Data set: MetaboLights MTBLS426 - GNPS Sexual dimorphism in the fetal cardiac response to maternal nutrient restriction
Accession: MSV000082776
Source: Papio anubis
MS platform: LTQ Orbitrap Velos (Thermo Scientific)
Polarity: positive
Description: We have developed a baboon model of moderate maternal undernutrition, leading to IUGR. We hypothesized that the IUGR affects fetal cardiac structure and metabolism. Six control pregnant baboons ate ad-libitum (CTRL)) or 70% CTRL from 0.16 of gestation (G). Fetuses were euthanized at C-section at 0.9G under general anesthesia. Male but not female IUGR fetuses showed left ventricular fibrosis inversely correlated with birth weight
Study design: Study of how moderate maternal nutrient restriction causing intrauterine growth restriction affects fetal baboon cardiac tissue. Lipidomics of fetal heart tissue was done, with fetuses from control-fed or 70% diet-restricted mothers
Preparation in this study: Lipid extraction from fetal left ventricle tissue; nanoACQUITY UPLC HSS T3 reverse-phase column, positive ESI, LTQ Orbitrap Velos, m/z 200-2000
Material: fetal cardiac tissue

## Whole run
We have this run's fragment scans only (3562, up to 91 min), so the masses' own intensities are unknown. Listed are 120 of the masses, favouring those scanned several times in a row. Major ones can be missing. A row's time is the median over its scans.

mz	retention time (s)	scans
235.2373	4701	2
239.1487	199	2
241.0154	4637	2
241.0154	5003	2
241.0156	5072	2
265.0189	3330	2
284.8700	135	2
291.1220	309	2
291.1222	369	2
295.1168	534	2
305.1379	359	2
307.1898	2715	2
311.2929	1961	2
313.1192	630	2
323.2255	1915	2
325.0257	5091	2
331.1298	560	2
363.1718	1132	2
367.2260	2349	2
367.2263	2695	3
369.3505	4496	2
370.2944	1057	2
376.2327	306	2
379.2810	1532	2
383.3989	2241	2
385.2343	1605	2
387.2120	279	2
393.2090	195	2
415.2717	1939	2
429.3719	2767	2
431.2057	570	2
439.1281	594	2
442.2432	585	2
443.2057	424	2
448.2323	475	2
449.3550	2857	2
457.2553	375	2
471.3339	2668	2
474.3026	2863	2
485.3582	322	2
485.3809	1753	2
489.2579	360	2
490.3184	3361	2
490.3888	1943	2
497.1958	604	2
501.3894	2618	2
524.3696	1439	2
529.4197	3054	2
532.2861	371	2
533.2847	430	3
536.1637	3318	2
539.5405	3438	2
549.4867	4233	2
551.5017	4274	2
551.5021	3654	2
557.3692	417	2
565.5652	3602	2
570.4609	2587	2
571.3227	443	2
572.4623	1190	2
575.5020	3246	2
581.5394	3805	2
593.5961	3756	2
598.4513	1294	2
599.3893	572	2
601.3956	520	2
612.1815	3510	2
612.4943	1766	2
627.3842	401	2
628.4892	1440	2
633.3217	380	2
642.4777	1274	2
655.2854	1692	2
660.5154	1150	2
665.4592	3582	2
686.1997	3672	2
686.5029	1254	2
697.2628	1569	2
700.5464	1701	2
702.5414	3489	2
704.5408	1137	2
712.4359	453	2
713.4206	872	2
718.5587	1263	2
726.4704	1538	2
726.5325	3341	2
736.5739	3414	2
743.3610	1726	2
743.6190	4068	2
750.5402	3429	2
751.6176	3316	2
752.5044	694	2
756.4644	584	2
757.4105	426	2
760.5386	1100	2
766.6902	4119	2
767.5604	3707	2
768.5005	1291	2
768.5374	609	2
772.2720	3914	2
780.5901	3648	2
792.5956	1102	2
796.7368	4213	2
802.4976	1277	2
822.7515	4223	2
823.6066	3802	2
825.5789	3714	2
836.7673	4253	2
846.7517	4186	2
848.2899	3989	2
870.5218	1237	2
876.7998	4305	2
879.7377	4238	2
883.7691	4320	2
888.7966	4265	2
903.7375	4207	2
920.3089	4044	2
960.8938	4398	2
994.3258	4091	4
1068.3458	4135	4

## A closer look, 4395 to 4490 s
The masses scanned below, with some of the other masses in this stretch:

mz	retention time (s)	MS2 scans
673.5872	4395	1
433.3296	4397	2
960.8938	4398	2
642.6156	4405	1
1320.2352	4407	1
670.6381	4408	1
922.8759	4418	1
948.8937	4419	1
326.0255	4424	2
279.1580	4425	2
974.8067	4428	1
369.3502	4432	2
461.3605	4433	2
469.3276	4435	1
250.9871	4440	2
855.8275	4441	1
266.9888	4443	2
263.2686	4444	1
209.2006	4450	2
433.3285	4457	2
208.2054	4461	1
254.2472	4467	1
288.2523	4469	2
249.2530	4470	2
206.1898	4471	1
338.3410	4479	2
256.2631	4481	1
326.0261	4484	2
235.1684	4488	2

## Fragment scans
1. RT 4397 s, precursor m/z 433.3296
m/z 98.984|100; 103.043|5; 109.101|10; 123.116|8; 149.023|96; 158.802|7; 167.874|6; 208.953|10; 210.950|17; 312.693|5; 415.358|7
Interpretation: Tentative composition C27H45O4+.

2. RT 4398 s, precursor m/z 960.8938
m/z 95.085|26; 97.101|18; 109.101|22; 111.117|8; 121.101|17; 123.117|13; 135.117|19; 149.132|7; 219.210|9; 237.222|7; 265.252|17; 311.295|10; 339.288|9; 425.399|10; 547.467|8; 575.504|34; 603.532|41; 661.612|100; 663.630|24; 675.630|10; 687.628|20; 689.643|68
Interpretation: Level 3: TG 58:2 | C61H114O6 | [M+NH4]+.

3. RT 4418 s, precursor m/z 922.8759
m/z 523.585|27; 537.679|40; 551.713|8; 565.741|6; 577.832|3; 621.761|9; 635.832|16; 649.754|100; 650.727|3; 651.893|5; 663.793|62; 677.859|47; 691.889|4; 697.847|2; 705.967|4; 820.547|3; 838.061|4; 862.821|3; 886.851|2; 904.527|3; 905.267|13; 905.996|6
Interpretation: Tentative composition C58H116NO6+.

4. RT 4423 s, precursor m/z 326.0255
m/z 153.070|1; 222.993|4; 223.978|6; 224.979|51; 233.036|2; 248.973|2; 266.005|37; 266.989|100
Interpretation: Precursor loses C2H4O2 to 266.005. Formula candidates: C12H12N3O4S2+, score 0.81. The first would be C12H11N3O4S2 as [M+H]+.

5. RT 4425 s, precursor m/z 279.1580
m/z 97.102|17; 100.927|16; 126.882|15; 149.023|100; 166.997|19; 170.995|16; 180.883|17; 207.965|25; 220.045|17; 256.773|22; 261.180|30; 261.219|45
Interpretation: The ion is C16H23O4+.

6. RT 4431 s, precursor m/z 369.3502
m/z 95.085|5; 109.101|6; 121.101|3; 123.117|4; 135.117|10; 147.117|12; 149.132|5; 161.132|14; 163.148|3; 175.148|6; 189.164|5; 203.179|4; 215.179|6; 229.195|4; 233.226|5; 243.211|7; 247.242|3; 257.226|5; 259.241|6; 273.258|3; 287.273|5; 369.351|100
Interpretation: The ion is C27H45+. (p = 1.00)

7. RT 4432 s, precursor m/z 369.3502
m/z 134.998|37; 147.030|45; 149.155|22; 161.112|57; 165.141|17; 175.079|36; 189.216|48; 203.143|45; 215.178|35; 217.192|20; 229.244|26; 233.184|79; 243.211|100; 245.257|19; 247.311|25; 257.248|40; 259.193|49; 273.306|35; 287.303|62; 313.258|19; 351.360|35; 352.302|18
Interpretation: Tentative composition C27H45+. Much of the strong signal is not assigned to this ion.

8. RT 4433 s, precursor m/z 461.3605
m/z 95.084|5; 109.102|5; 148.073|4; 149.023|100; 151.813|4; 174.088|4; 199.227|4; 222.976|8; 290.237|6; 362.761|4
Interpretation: Formula candidates: C29H49O4+, score 0.35.

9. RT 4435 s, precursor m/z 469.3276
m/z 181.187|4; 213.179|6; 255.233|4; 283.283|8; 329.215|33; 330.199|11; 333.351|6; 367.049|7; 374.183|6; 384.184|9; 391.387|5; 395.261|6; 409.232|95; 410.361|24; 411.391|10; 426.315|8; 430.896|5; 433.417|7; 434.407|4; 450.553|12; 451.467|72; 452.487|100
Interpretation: Tentative composition C28H46NaO4+. Another ion of the same compound would help confirm this. Much of the strong signal is not assigned to this ion.

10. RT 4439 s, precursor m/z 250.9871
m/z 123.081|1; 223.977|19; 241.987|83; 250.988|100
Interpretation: Reads as inorganic or metal-containing ion. (p = 0.80)

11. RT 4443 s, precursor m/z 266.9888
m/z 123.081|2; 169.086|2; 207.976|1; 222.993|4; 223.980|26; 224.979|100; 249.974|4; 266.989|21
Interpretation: Reads as inorganic or metal-containing ion. (p = 0.80)

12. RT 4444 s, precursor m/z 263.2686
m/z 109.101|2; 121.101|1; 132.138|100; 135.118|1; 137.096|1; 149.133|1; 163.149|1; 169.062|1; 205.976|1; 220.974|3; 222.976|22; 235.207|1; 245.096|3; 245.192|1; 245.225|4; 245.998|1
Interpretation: Tentative composition C14H35N2O2+. (p = 0.81)

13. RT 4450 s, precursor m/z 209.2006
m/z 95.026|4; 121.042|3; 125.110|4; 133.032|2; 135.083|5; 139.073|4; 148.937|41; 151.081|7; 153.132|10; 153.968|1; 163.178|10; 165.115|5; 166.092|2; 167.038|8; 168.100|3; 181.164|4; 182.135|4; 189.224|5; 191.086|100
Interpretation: The ion is C13H25N2+. This scan alone may not settle the call. Much of the strong signal is not assigned to this ion.

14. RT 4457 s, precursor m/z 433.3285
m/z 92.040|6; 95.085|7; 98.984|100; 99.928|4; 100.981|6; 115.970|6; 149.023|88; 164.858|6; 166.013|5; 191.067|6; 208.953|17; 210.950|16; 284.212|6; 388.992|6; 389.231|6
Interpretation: Assigned ions: 149.023 C8H5O3+, 95.085 C7H11+. Tentative composition C27H45O4+.

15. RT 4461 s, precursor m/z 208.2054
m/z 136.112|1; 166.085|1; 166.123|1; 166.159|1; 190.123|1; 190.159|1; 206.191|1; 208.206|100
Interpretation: Precursor loses C3H6 to 166.159. Tentative composition C14H26N+.

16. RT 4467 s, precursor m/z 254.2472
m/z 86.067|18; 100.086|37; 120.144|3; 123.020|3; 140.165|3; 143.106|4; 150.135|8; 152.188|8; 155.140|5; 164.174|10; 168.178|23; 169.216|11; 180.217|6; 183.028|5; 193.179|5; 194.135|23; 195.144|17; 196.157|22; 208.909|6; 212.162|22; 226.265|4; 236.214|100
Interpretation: Tentative composition C16H32NO+. Much of the strong signal is not assigned to this ion.

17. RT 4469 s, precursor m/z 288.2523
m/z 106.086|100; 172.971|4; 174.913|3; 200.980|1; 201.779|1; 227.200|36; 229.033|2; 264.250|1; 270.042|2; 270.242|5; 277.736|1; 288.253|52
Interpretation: Fragments: 270.242 C16H32NO2+, 227.200 C14H27O2+, 106.086 C4H12NO2+. Likely Lauryl diethanolamide, CCCCCCCCCCCC(=O)N(CCO)CCO or a close isomer (C16H33NO3, [M+H]+). (p = 0.83).
Candidates for C16H33NO3 [M+H]+, with the chance of each: Lauryl diethanolamide, CCCCCCCCCCCC(=O)N(CCO)CCO, p=0.43; something else, p=0.57

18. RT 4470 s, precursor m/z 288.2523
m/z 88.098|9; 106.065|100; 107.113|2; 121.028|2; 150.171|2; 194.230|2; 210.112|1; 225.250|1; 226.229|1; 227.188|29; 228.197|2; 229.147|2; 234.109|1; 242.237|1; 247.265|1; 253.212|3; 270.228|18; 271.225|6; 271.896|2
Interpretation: Tentative composition C16H34NO3+. (p = 0.82).
Candidates for C16H30O3 [M+NH4]+, with the chance of each: 11-Oxohexadecanoic acid, CCCCCC(=O)CCCCCCCCCC(=O)O, p=0.13; 8-Oxohexadecanoic acid, CCCCCCCCC(=O)CCCCCCC(=O)O, p=0.12; 13-oxohexadecanoic acid, CCCC(=O)CCCCCCCCCCCC(=O)O, p=0.11; 9-Oxohexadecanoic acid, CCCCCCCC(=O)CCCCCCCC(=O)O, p=0.06; something else, p=0.58

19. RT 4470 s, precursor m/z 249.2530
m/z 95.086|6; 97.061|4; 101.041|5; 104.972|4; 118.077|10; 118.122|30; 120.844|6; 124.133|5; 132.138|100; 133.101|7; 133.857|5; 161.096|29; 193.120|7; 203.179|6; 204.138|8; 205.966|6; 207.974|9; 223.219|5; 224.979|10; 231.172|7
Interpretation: By mass alone: 132.138 C7H18NO+, 118.122 C6H16NO+.

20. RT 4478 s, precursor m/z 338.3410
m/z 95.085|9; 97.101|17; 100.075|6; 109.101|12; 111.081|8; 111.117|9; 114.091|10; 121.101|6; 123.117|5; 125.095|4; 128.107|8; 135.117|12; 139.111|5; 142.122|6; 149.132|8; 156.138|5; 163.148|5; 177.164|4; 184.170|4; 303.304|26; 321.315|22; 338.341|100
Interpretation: Ion C22H44NO+, likely [M+H]+ of C22H43NO; structure open. (p = 0.97)

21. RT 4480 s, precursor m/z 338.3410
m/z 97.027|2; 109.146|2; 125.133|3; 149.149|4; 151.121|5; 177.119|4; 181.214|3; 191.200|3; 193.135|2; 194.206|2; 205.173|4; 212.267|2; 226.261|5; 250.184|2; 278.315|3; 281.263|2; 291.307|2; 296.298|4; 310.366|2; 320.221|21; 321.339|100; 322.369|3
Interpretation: Tentative composition C22H44NO+. (p = 0.86)

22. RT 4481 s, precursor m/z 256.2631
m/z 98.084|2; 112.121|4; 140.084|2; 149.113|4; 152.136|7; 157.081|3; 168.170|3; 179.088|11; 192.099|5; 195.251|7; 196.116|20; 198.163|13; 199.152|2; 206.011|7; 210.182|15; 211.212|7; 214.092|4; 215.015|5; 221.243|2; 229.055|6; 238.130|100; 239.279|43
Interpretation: Tentative composition C16H34NO+. Possibly formed in the source. Much of the strong signal is not assigned to this ion.

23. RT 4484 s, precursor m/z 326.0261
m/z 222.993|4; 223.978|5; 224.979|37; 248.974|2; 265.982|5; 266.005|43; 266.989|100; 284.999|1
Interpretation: Precursor loses C2H4O2 to 266.005. Formula candidates: C12H12N3O4S2+, score 0.57. The first would be C12H11N3O4S2 as [M+H]+.

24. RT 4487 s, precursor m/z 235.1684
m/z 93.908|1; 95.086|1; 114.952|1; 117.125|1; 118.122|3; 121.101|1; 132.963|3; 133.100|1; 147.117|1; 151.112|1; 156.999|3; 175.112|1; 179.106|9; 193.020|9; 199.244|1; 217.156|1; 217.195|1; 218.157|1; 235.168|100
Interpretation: Precursor loses C4H8 to 179.106. By mass alone: 151.112 C10H15O+, 147.117 C11H15+, 133.100 C10H13+, 121.101 C9H13+, 95.086 C7H11+.

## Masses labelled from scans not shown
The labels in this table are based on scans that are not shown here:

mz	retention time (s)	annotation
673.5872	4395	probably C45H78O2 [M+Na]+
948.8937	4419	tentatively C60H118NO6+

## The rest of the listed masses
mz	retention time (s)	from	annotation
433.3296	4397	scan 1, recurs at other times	tentatively C27H45O4+ (perhaps background, or a peak's tail)
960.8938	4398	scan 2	TG 58:2, C61H114O6 [M+NH4]+
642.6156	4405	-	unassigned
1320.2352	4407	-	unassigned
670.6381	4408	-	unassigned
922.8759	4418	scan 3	tentatively C58H116NO6+
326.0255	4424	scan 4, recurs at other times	unassigned (perhaps background, or a peak's tail)
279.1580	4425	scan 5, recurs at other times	probably C16H23O4+ (perhaps background, or a peak's tail)
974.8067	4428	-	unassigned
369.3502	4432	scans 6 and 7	C27H45+
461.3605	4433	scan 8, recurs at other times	unassigned (perhaps background, or a peak's tail)
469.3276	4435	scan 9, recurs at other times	tentatively C28H46NaO4+ (the spectrum may be mixed) (perhaps background, or a peak's tail)
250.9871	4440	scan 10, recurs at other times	probably an inorganic or metal-containing ion (perhaps background, or a peak's tail)
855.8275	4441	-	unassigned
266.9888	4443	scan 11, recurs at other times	probably an inorganic or metal-containing ion (perhaps background, or a peak's tail)
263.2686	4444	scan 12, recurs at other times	tentatively C14H35N2O2+ (perhaps background, or a peak's tail)
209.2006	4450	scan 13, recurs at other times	probably C13H25N2+ (the spectrum may be mixed) (perhaps background, or a peak's tail)
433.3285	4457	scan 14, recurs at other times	tentatively C27H45O4+ (perhaps background, or a peak's tail)
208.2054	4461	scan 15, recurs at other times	tentatively C14H26N+ (perhaps background, or a peak's tail)
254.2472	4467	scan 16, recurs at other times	tentatively C16H32NO+ (the spectrum may be mixed) (perhaps background, or a peak's tail)
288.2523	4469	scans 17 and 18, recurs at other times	likely Lauryl diethanolamide or an isomer, C16H33NO3 [M+H]+, usually a lab contaminant (perhaps background, or a peak's tail)
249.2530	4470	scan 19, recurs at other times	unassigned (perhaps background, or a peak's tail)
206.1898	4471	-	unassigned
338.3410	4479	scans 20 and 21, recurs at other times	probably C22H43NO [M+H]+ (perhaps background, or a peak's tail)
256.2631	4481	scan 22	tentatively C16H34NO+ (the spectrum may be mixed)
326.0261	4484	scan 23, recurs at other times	unassigned (perhaps background, or a peak's tail)
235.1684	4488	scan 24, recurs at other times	unassigned (perhaps background, or a peak's tail)